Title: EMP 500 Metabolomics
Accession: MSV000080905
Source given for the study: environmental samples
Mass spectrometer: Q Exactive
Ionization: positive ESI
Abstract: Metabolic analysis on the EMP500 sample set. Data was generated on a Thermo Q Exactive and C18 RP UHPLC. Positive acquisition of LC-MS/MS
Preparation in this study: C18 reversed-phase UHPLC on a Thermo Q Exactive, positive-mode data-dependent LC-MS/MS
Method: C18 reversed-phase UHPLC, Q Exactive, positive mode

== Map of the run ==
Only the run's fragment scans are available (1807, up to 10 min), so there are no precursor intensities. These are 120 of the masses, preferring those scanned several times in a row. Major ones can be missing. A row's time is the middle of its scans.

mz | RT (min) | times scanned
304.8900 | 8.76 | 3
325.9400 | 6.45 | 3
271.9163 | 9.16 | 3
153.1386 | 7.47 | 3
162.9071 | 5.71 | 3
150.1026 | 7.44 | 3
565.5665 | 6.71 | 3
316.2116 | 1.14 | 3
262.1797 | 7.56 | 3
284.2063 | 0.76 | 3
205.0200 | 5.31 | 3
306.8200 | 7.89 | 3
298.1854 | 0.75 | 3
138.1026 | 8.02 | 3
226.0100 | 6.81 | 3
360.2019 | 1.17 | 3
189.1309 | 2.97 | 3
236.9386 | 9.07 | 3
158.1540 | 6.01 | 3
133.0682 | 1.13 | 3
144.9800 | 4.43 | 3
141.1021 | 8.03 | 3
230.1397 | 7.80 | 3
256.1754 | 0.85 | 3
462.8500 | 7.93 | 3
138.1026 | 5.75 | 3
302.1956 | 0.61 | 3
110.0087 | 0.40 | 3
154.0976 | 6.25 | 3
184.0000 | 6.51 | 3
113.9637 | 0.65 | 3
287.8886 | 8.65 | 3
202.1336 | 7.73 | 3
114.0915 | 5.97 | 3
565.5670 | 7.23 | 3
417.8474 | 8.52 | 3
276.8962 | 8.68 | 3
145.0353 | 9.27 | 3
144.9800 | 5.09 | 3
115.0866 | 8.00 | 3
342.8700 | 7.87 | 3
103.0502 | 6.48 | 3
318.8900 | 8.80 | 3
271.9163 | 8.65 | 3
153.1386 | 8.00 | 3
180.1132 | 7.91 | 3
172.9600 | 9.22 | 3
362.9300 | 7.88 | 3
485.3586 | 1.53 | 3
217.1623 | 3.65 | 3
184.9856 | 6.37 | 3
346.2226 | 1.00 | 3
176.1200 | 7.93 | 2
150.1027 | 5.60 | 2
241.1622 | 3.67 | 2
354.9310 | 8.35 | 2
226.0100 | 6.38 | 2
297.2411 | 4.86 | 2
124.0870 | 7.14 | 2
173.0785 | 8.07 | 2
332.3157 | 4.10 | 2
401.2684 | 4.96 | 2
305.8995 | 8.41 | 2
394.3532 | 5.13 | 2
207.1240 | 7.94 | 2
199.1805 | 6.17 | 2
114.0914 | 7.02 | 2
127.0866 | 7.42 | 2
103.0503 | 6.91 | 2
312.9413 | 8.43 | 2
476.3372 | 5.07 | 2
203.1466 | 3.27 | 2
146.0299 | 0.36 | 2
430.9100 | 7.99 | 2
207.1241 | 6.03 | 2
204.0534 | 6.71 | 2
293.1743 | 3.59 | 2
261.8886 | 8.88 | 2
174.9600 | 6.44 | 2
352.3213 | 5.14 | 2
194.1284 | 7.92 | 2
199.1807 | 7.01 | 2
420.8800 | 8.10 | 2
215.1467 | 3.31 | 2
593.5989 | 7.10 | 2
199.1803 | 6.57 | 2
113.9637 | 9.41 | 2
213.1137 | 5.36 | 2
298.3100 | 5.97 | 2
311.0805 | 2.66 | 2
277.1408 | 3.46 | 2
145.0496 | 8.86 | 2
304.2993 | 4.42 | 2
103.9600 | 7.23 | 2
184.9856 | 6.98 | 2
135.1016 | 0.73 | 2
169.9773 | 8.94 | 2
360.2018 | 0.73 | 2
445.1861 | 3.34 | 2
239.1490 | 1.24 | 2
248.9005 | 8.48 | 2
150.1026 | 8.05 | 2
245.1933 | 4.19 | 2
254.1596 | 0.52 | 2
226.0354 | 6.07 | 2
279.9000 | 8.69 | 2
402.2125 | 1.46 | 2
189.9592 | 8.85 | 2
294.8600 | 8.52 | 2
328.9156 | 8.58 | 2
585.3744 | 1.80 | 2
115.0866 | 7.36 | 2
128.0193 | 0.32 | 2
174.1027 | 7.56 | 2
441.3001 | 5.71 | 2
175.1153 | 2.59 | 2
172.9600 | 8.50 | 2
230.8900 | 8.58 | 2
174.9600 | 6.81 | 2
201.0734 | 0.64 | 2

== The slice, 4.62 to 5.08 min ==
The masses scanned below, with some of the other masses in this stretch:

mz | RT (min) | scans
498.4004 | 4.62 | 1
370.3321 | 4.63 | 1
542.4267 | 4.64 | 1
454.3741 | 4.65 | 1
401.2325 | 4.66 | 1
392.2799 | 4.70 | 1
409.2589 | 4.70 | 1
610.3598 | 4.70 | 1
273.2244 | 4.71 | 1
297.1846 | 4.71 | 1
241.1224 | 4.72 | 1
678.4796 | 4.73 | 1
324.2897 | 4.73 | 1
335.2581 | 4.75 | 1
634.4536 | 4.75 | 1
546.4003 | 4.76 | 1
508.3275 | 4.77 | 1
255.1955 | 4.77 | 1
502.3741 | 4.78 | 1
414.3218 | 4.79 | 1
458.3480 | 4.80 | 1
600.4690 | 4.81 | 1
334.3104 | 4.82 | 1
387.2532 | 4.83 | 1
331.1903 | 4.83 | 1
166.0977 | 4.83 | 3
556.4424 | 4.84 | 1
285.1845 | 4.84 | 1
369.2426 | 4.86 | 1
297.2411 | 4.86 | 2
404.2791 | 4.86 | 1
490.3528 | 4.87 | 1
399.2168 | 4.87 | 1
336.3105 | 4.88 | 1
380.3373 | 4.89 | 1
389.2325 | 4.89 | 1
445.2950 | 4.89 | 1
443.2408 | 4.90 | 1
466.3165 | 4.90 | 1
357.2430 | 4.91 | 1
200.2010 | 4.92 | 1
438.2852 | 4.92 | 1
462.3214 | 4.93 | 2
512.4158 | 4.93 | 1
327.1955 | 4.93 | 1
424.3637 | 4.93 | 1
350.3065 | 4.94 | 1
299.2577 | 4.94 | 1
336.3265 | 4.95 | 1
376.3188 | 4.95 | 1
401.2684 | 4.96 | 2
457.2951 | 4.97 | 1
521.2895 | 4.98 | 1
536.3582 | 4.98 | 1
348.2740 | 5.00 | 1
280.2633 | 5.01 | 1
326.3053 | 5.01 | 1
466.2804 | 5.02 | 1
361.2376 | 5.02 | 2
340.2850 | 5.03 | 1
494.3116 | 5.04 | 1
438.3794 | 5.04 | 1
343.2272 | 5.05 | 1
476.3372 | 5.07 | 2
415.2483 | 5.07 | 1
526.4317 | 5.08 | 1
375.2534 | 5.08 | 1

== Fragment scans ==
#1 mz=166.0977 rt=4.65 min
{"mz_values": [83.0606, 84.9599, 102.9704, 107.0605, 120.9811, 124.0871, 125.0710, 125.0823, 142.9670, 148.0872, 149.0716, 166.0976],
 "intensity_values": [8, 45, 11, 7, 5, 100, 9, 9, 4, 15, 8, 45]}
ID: Ion formula probably C8H12N3O+. Confidence 0.68.
Annotated peaks:
  166.0976 precursor
  149.0716 C8H9N2O+ (NH3 lost)
  148.0872 C8H10N3+ (H2O lost)
  125.0710 C6H9N2O+ (C2H3N lost)
  124.0871 C6H10N3+ (C2H2O lost)
  107.0605 C6H7N2+ (C2H5NO lost)
  83.0606 C4H7N2+ (C4H5NO lost)
Structure candidates for C8H11N3O [M+H]+, most likely first:
  N-(4,6-dimethylpyrimidin-2-yl)acetamide, CC(=O)Nc1nc(C)cc(C)n1 (0.04)
  1-(4,6-dimethyl-1,3,5-triazin-2-yl)propan-2-one, CC(=O)Cc1nc(C)nc(C)n1 (0.03)
  N-(2,6-dimethylpyrimidin-4-yl)acetamide, CC(=O)Nc1cc(C)nc(C)n1 (in silico) (0.03)
  not listed (0.90)

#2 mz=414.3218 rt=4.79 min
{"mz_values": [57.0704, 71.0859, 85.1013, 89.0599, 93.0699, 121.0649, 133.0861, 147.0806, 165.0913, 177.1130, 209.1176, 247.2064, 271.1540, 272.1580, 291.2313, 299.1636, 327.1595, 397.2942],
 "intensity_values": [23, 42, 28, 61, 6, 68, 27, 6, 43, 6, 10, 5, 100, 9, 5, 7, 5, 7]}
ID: C23H44NO5+; most likely C23H40O5 as [M+NH4]+. No structure assigned. Confidence 0.97.
Annotated peaks:
  397.2942 C23H41O5+ (NH3 lost)
  271.1540 C14H23O5+ (C9H21N lost)
  209.1176 C12H17O3+
  165.0913 C10H13O2+
  147.0806 C10H11O+
  121.0649 C8H9O+
  93.0699 C7H9+
  85.1013 C6H13+
  71.0859 C5H11+
  57.0704 C4H9+

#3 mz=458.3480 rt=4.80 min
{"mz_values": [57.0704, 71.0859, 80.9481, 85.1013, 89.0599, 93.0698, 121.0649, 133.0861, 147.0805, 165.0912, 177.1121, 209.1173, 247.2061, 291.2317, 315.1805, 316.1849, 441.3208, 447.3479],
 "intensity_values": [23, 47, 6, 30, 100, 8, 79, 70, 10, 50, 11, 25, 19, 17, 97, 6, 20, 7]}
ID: C25H48NO6+; most likely C25H44O6 as [M+NH4]+. No structure assigned. Confidence 0.98. Likely class: Benzene and substituted derivatives.
Annotated peaks:
  441.3208 C25H45O6+ (NH3 lost)
  315.1805 C16H27O6+ (C9H21N lost)
  247.2061 C17H27O+
  209.1173 C12H17O3+
  165.0912 C10H13O2+
  147.0805 C10H11O+
  121.0649 C8H9O+
  93.0698 C7H9+
  85.1013 C6H13+
  71.0859 C5H11+
  57.0704 C4H9+
Structure candidates for C25H44O6 [M+NH4]+, most likely first:
  CCCCCCC(C)(C)c1ccc(OCCOCCOCCOCCOCCO)cc1 (0.28)
  CCCCCCCCCc1ccc(OCCOCCOCCOCCOCCO)cc1 (0.14)
  not listed (0.58)

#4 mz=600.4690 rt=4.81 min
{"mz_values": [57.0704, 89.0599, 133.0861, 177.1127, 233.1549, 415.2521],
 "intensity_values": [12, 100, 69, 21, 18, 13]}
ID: [M+NH4]+ of C30H62O10; probably Polidocanol, CCCCCCCCCCCCOCCOCCOCCOCCOCCOCCOCCOCCOCCO or a near isomer. Confidence 0.84. Likely class: Organooxygen compounds.
Annotated peaks:
  415.2521 C18H39O10+ (C12H27N lost)
  233.1549 C15H21O2+
  177.1127 C8H17O4+
  133.0861 C6H13O3+
  89.0599 C4H9O2+
  57.0704 C4H9+

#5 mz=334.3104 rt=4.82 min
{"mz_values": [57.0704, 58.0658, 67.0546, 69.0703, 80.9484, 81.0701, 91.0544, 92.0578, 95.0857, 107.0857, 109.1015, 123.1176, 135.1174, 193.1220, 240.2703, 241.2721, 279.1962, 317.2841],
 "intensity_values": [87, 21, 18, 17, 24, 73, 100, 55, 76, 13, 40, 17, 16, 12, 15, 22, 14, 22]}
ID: The ion is C22H40NO+. Confidence 1.00.
Annotated peaks:
  317.2841 C22H37O+ (NH3 lost)
  135.1174 C10H15+ (C12H25NO lost)
  123.1176 C9H15+
  109.1015 C8H13+
  107.0857 C8H11+
  95.0857 C7H11+
  91.0544 C7H7+
  81.0701 C6H9+
  69.0703 C5H9+
  67.0546 C5H7+
  57.0704 C4H9+

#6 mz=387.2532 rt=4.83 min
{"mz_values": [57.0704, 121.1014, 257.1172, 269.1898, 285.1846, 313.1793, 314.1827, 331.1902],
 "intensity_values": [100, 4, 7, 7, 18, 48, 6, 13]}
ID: C24H35O4+; most likely C24H34O4 as [M+H]+. No structure assigned. Confidence 0.77.
Annotated peaks:
  331.1902 C20H27O4+ (C4H8 lost)
  313.1793 C20H25O3+ (C4H10O lost)
  285.1846 C19H25O2+ (C5H10O2 lost)
  269.1898 C19H25O+ (C5H10O3 lost)
  257.1172 C16H17O3+ (C8H18O lost)
  121.1014 C9H13+
  57.0704 C4H9+

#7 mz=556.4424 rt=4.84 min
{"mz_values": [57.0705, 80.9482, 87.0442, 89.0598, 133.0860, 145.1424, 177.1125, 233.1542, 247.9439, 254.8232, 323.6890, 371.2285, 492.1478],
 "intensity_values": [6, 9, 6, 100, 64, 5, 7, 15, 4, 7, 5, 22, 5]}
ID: [M+NH4]+ of C28H58O9; probably Octaethylene glycol monododecyl ether, CCCCCCCCCCCCOCCOCCOCCOCCOCCOCCOCCOCCO or a near isomer. Confidence 0.73. Likely class: Organooxygen compounds.
Annotated peaks:
  371.2285 C16H35O9+ (C12H27N lost)
  233.1542 C15H21O2+
  177.1125 C8H17O4+
  133.0860 C6H13O3+
  89.0598 C4H9O2+
  87.0442 C4H7O2+
  57.0705 C4H9+

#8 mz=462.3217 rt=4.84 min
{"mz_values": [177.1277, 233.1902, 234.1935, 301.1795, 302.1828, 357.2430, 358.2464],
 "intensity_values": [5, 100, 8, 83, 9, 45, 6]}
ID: Ion formula probably C27H44NO5+. Confidence 0.61.
Annotated peaks:
  357.2430 C23H33O3+ (C4H11NO2 lost)
  301.1795 C19H25O3+ (C8H19NO2 lost)
  233.1902 C16H25O+
  177.1277 C12H17O+

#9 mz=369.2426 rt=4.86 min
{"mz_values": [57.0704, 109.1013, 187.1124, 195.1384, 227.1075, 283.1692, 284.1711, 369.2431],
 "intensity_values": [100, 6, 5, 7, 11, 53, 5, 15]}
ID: C24H33O3+; most likely C24H32O3 as [M+H]+. No structure assigned. Confidence 0.75.
Annotated peaks:
  369.2431 precursor
  283.1692 C19H23O2+ (C5H10O lost)
  227.1075 C15H15O2+ (C9H18O lost)
  195.1384 C12H19O2+ (C12H14O lost)
  187.1124 C13H15O+ (C11H18O2 lost)
  109.1013 C8H13+
  57.0704 C4H9+

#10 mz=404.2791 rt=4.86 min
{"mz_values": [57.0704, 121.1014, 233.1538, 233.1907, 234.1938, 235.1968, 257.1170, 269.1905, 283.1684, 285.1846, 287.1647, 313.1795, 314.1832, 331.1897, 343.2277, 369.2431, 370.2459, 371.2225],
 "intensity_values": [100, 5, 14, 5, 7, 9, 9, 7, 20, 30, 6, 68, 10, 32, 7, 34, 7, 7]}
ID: Comes out with scan 6, and together they fit one molecule, C24H34O4, as [M+H]+ there and [M+NH4]+ here. So this ion is probably C24H38NO4+.
Annotated peaks:
  369.2431 C24H33O3+ (H2O + NH3 lost)
  343.2277 C22H31O3+ (C2H7NO lost)
  331.1897 C20H27O4+ (C4H11N lost)
  287.1647 C18H23O3+ (C6H15NO lost)
  285.1846 C19H25O2+ (C5H13NO2 lost)
  269.1905 C19H25O+ (C5H13NO3 lost)
  233.1907 C16H25O+ (C8H13NO3 lost)
  233.1538 C15H21O2+ (C9H17NO2 lost)
  121.1014 C9H13+
  57.0704 C4H9+

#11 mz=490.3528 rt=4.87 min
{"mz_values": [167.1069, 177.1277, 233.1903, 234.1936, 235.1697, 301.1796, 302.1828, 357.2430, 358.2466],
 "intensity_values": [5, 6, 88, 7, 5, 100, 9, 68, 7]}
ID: C29H48NO5+; most likely C29H44O5 as [M+NH4]+. No structure assigned. A better scan would help confirm this. Confidence 0.82.
Annotated peaks:
  357.2430 C23H33O3+ (C6H15NO2 lost)
  301.1796 C19H25O3+ (C10H23NO2 lost)
  235.1697 C15H23O2+
  233.1903 C16H25O+
  177.1277 C12H17O+
  167.1069 C10H15O2+

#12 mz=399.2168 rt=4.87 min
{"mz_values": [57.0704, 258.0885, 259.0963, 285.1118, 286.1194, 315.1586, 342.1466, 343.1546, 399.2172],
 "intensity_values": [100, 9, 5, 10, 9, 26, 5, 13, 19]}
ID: C24H31O5+; most likely C24H30O5 as [M+H]+. No structure assigned. Confidence 0.73.
Annotated peaks:
  399.2172 precursor
  343.1546 C20H23O5+ (C4H8 lost)
  315.1586 C19H23O4+ (C5H8O lost)
  285.1118 C17H17O4+ (C7H14O lost)
  259.0963 C15H15O4+ (C9H16O lost)
  57.0704 C4H9+

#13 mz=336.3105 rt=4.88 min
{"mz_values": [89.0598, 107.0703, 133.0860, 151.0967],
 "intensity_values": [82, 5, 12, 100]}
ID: [M+NH4]+ of C18H38O4; probably Triethylene Glycol Monododecyl Ether, CCCCCCCCCCCCOCCOCCOCCO or a near isomer. Confidence 0.78.
Annotated peaks:
  151.0967 C6H15O4+ (C12H27N lost)
  107.0703 C4H11O3+

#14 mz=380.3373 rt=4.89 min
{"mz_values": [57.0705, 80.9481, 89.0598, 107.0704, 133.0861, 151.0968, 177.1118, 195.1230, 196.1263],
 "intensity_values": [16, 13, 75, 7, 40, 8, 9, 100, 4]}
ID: [M+NH4]+ of C20H42O5; a weak lead is 3,6,9,12-Tetraoxatetracosan-1-ol, CCCCCCCCCCCCOCCOCCOCCOCCO or something close to it. Confidence 0.69. Likely class: Organooxygen compounds.
Annotated peaks:
  195.1230 C8H19O5+ (C12H27N lost)
  151.0968 C6H15O4+
  107.0704 C4H11O3+
  57.0705 C4H9+

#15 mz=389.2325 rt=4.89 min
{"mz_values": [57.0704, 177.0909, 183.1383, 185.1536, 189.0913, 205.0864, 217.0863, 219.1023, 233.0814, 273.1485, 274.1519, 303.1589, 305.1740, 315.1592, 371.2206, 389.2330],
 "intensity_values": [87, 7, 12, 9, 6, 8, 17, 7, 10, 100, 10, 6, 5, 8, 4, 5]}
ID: The ion is C23H33O5+. Confidence 0.96.
Annotated peaks:
  389.2330 precursor
  371.2206 C23H31O4+ (H2O lost)
  315.1592 C19H23O4+ (C4H10O lost)
  305.1740 C18H25O4+ (C5H8O lost)
  303.1589 C18H23O4+ (C5H10O lost)
  273.1485 C17H21O3+ (C6H12O2 lost)
  233.0814 C13H13O4+ (C10H20O lost)
  219.1023 C13H15O3+ (C10H18O2 lost)
  217.0863 C13H13O3+ (C10H20O2 lost)
  205.0864 C12H13O3+ (C11H20O2 lost)
  189.0913 C12H13O2+
  185.1536 C11H21O2+
  183.1383 C11H19O2+
  177.0909 C11H13O2+
  57.0704 C4H9+

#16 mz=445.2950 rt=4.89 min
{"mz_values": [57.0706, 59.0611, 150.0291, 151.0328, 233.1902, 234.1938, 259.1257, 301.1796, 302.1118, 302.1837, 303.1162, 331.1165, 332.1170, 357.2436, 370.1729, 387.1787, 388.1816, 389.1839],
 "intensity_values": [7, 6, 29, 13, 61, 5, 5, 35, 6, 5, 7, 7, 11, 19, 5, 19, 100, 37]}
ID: The ion is C27H41O5+. A better scan would help confirm this. Some main peaks are unassigned, so the spectrum may be mixed.

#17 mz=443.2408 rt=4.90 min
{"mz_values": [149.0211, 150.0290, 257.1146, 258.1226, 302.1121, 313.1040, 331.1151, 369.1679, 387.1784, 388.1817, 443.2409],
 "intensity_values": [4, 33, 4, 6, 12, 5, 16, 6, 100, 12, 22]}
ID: C24H36NaO6+; most likely C24H36O6 as [M+Na]+. No structure assigned. Confidence 0.89.
Annotated peaks:
  443.2409 precursor
  387.1784 C20H28NaO6+ (C4H8 lost)
  369.1679 C20H26NaO5+ (C4H10O lost)
  331.1151 C16H20NaO6+ (C8H16 lost)
  313.1040 C16H18NaO5+ (C8H18O lost)
  302.1121 C15H19NaO5+•
  257.1146 C14H18NaO3+ (C10H18O3 lost)
  149.0211 C6H6NaO3+

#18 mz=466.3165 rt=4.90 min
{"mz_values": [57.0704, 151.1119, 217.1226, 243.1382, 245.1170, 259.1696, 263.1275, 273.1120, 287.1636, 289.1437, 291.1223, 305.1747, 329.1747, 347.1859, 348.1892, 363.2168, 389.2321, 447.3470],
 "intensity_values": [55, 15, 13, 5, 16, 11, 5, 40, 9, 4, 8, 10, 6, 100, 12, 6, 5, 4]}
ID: C26H44NO6+; most likely C26H40O6 as [M+NH4]+. No structure assigned. Some main peaks are unassigned, so the spectrum may be mixed.

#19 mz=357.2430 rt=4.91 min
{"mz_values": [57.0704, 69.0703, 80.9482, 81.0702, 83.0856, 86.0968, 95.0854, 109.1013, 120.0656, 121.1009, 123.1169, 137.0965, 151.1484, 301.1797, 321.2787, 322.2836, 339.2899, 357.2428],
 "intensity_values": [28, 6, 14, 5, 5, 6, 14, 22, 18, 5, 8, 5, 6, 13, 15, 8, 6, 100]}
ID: Precursor loses C4H8 to 301.1797. Low-mass fragments fit 151.1484 C11H19+, 137.0965 C9H13O+, 123.1169 C9H15+, 121.1009 C9H13+, 120.0656 C4H10NO3+, 109.1013 C8H13+, 95.0854 C7H11+, 86.0968 C5H12N+, 83.0856 C6H11+, 81.0702 C6H9+, 69.0703 C5H9+, 57.0704 C4H9+. Formula: undetermined. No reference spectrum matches.

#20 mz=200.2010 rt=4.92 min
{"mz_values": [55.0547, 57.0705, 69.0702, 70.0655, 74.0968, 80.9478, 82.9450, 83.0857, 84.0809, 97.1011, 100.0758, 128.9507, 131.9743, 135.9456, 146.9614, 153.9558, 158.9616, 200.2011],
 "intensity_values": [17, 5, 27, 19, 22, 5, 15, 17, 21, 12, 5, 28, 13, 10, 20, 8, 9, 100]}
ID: C12H26NO+; most likely C12H25NO as [M+H]+. No structure assigned. Confidence 0.98.
Annotated peaks:
  200.2011 precursor
  100.0758 C5H10NO+ (C7H16 lost)
  97.1011 C7H13+ (C5H13NO lost)
  84.0809 C5H10N+ (C7H16O lost)
  83.0857 C6H11+ (C6H15NO lost)
  74.0968 C4H12N+ (C8H14O lost)
  70.0655 C4H8N+ (C8H18O lost)
  69.0702 C5H9+ (C7H17NO lost)
  57.0705 C4H9+ (C8H17NO lost)
  55.0547 C4H7+ (C8H19NO lost)

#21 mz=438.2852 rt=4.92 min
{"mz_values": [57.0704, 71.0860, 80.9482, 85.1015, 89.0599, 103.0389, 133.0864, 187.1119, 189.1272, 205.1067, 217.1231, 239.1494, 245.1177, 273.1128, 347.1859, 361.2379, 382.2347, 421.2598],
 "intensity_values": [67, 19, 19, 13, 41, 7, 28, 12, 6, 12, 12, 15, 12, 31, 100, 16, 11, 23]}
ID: Appears at about the same time as scan 17, and the two masses fit one molecule, C24H36O6, as [M+Na]+ there and [M+NH4]+ here. That would make the ion C24H40NO6+.
Annotated peaks:
  421.2598 C24H37O6+ (NH3 lost)
  382.2347 C21H34O6+•
  361.2379 C22H33O4+ (C2H7NO2 lost)
  239.1494 C10H23O6+ (C14H17N lost)
  217.1231 C14H17O2+
  205.1067 C9H17O5+
  189.1272 C13H17O+
  187.1119 C13H15O+
  103.0389 C4H7O3+
  85.1015 C6H13+
  71.0860 C5H11+
  57.0704 C4H9+

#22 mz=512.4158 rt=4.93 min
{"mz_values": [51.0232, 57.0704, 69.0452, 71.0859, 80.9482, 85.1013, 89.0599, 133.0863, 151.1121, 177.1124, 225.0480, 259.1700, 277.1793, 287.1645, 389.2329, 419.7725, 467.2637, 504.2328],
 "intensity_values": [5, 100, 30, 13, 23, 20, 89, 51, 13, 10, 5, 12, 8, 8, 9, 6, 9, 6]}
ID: [M+NH4]+ of C26H54O8; a weak lead is Dodecylheptaglycol, CCCCCCCCCCCCOCCOCCOCCOCCOCCOCCOCCO or something close to it. Confidence 0.69. Likely class: Organooxygen compounds.
Annotated peaks:
  277.1793 C17H25O3+
  259.1700 C17H23O2+
  177.1124 C8H17O4+
  151.1121 C10H15O+
  133.0863 C6H13O3+
  89.0599 C4H9O2+
  85.1013 C6H13+
  71.0859 C5H11+
  57.0704 C4H9+
  51.0232 C4H3+

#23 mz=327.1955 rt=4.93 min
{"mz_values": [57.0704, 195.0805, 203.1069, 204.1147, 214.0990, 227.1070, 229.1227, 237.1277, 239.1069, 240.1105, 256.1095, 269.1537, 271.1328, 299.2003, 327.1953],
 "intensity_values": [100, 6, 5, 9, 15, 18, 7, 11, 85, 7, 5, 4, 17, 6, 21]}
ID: The ion is C21H27O3+. Confidence 1.00.
Annotated peaks:
  327.1953 precursor
  299.2003 C20H27O2+ (CO lost)
  271.1328 C17H19O3+ (C4H8 lost)
  269.1537 C18H21O2+ (C3H6O lost)
  239.1069 C16H15O2+ (C5H12O lost)
  237.1277 C17H17O+ (C4H10O2 lost)
  229.1227 C15H17O2+ (C6H10O lost)
  227.1070 C15H15O2+ (C6H12O lost)
  214.0990 C14H14O2+•
  203.1069 C13H15O2+ (C8H12O lost)
  195.0805 C14H11O+ (C7H16O2 lost)
  57.0704 C4H9+

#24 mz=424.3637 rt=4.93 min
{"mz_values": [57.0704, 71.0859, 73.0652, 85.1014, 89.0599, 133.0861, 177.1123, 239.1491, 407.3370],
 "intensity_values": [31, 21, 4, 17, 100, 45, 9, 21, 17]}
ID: [M+NH4]+ of C22H46O6; a weak lead is Laureth-5, CCCCCCCCCCCCOCCOCCOCCOCCOCCO or something close to it. Confidence 0.69.
Annotated peaks:
  407.3370 C22H47O6+ (NH3 lost)
  239.1491 C10H23O6+ (C12H27N lost)
  85.1014 C6H13+
  73.0652 C4H9O+
  71.0859 C5H11+
  57.0704 C4H9+

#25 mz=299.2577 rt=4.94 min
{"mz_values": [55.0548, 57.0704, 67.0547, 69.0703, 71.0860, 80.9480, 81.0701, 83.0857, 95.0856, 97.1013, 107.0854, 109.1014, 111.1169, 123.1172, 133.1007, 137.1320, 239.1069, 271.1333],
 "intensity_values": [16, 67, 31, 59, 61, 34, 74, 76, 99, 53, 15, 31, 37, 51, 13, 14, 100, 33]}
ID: The ion is C18H35O3+. Confidence 1.00.
Annotated peaks:
  137.1320 C10H17+ (C8H18O3 lost)
  133.1007 C10H13+
  123.1172 C9H15+ (C9H20O3 lost)
  111.1169 C8H15+ (C10H20O3 lost)
  109.1014 C8H13+ (C10H22O3 lost)
  107.0854 C8H11+
  97.1013 C7H13+
  95.0856 C7H11+
  83.0857 C6H11+
  81.0701 C6H9+
  71.0860 C5H11+
  69.0703 C5H9+
  67.0547 C5H7+
  57.0704 C4H9+
  55.0548 C4H7+

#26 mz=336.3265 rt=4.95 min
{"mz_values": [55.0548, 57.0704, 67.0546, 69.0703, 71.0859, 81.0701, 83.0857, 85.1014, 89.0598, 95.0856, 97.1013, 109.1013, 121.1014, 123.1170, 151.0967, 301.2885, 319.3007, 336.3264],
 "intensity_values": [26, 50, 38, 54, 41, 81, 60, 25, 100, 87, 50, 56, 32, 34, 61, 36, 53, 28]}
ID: Ion formula probably C22H42NO+. Confidence 0.87.
Annotated peaks:
  336.3264 precursor
  319.3007 C22H39O+ (NH3 lost)
  301.2885 C22H37+ (H2O + NH3 lost)
  123.1170 C9H15+
  121.1014 C9H13+
  109.1013 C8H13+
  97.1013 C7H13+
  95.0856 C7H11+
  85.1014 C6H13+
  83.0857 C6H11+
  81.0701 C6H9+
  71.0859 C5H11+
  69.0703 C5H9+
  67.0546 C5H7+
  57.0704 C4H9+
  55.0548 C4H7+

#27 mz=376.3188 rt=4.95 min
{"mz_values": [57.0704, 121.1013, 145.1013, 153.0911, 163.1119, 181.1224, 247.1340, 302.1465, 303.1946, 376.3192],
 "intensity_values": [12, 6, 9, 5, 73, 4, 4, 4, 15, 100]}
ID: Ion formula probably C24H42NO2+. A better scan would help confirm this. Confidence 0.66.
Annotated peaks:
  376.3192 precursor
  181.1224 C11H17O2+ (C13H25N lost)
  163.1119 C11H15O+
  153.0911 C9H13O2+
  145.1013 C11H13+
  121.1013 C9H13+
  57.0704 C4H9+

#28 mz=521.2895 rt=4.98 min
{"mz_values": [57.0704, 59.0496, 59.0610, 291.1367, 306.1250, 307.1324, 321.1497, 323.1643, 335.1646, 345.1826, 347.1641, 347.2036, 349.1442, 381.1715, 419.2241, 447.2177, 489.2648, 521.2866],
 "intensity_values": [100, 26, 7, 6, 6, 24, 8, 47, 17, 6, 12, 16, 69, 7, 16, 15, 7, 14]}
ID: Low-mass fragments fit 59.0610 C2H7N2+, 59.0496 C3H7O+, 57.0704 C4H9+. Formula: undetermined. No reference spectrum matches.

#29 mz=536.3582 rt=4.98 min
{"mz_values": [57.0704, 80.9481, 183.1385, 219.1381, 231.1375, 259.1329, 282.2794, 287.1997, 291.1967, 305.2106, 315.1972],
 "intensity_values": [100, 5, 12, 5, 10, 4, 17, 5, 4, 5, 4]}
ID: Ion formula probably C30H50NO7+. Confidence 0.57.
Annotated peaks:
  315.1972 C20H27O3+
  305.2106 C19H29O3+
  291.1967 C18H27O3+
  287.1997 C19H27O2+
  282.2794 C18H36NO+
  259.1329 C16H19O3+
  231.1375 C15H19O2+
  219.1381 C14H19O2+
  183.1385 C11H19O2+
  57.0704 C4H9+

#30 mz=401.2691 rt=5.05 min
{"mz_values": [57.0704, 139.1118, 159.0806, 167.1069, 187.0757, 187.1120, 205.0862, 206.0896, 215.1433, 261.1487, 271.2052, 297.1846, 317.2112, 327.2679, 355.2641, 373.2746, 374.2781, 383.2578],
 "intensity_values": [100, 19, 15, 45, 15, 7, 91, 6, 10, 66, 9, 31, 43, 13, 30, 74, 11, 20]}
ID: The ion is C25H37O4+. Confidence 0.99.
Annotated peaks:
  383.2578 C25H35O3+ (H2O lost)
  373.2746 C24H37O3+ (CO lost)
  355.2641 C24H35O2+ (CH2O2 lost)
  327.2679 C23H35O+ (C2H2O3 lost)
  317.2112 C20H29O3+ (C5H8O lost)
  297.1846 C20H25O2+ (C5H12O2 lost)
  271.2052 C19H27O+ (C6H10O3 lost)
  261.1487 C16H21O3+ (C9H16O lost)
  215.1433 C15H19O+ (C10H18O3 lost)
  205.0862 C12H13O3+ (C13H24O lost)
  187.1120 C13H15O+
  187.0757 C12H11O2+
  167.1069 C10H15O2+
  159.0806 C11H11O+
  139.1118 C9H15O+
  57.0704 C4H9+

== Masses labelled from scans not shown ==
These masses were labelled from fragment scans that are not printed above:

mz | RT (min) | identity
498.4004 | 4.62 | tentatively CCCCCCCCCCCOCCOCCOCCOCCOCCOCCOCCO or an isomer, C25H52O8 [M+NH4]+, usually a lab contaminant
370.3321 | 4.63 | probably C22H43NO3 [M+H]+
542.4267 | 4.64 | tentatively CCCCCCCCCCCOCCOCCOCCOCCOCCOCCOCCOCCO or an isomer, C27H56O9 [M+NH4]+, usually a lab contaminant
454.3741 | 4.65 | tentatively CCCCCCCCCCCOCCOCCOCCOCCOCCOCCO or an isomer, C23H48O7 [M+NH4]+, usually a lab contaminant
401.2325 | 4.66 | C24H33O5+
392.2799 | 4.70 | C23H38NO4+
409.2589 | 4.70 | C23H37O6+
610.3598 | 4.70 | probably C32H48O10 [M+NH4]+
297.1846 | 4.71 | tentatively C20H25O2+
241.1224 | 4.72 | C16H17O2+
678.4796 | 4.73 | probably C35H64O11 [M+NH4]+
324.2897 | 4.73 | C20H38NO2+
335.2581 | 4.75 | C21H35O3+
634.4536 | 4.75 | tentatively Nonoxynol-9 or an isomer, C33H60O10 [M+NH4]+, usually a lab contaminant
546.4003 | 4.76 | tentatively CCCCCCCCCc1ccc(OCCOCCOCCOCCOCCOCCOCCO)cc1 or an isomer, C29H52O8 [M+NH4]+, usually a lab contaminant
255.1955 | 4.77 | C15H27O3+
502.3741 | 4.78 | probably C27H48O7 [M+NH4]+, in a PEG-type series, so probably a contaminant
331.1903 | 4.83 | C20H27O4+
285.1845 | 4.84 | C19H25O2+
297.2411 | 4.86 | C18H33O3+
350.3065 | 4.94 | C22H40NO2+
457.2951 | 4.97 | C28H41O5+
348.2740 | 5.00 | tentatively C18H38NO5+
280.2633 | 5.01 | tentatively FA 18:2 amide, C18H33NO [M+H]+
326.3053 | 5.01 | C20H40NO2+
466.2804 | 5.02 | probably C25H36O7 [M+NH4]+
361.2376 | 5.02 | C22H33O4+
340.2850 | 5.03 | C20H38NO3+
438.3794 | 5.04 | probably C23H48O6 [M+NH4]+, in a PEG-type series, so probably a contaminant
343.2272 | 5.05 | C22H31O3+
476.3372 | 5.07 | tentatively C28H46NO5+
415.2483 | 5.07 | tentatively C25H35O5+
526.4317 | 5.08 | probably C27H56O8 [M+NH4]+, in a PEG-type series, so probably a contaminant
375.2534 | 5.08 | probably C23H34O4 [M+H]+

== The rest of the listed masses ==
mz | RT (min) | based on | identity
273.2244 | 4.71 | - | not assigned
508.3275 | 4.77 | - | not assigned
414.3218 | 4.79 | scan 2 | probably C23H40O5 [M+NH4]+, in a PEG-type series, so probably a contaminant
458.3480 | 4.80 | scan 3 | probably C25H44O6 [M+NH4]+, in a PEG-type series, so probably a contaminant
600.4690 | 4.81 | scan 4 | likely Polidocanol or an isomer, C30H62O10 [M+NH4]+, usually a lab contaminant
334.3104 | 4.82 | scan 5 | C22H40NO+
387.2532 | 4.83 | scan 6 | probably C24H34O4 [M+H]+
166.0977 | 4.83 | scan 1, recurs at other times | tentatively C8H12N3O+ (perhaps background, or a peak's tail)
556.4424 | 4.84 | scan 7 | likely Octaethylene glycol monododecyl ether or an isomer, C28H58O9 [M+NH4]+, usually a lab contaminant
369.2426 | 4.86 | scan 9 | probably C24H32O3 [M+H]+
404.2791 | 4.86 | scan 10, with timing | probably [M+NH4]+ of the molecule that gives 387.2532 (C24H34O4)
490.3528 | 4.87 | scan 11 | probably C29H44O5 [M+NH4]+
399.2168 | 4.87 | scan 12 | probably C24H30O5 [M+H]+
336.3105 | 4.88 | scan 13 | likely Triethylene Glycol Monododecyl Ether or an isomer, C18H38O4 [M+NH4]+, usually a lab contaminant
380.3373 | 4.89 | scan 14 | tentatively 3,6,9,12-Tetraoxatetracosan-1-ol or an isomer, C20H42O5 [M+NH4]+, usually a lab contaminant
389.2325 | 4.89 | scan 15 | C23H33O5+
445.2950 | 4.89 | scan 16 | probably C27H41O5+ (the spectrum may be mixed)
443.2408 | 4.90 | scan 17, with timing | probably [M+Na]+ of the molecule that gives 438.2852 (C24H36O6)
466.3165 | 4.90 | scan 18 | probably C26H40O6 [M+NH4]+ (the spectrum may be mixed)
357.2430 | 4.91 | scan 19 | not assigned
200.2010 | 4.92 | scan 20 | probably C12H25NO [M+H]+
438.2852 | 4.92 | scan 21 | probably C24H36O6 [M+NH4]+
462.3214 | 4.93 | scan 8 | tentatively C27H44NO5+
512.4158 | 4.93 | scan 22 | tentatively Dodecylheptaglycol or an isomer, C26H54O8 [M+NH4]+, usually a lab contaminant
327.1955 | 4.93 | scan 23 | C21H27O3+
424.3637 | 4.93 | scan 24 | tentatively Laureth-5 or an isomer, C22H46O6 [M+NH4]+, usually a lab contaminant
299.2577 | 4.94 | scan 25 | C18H35O3+
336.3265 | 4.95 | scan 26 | tentatively C22H42NO+
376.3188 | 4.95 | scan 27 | tentatively C24H42NO2+
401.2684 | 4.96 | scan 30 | C25H37O4+
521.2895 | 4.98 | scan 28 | not assigned
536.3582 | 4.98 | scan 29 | tentatively C30H50NO7+
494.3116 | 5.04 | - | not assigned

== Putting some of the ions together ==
- At 4.83 min, 2 masses probably come from one molecule, C24H34O4: 387.2532 [M+H]+ and 404.2791 [M+NH4]+.
- At 4.92 min, 2 masses probably come from one molecule, C24H36O6: 438.2852 [M+NH4]+ and 443.2408 [M+Na]+.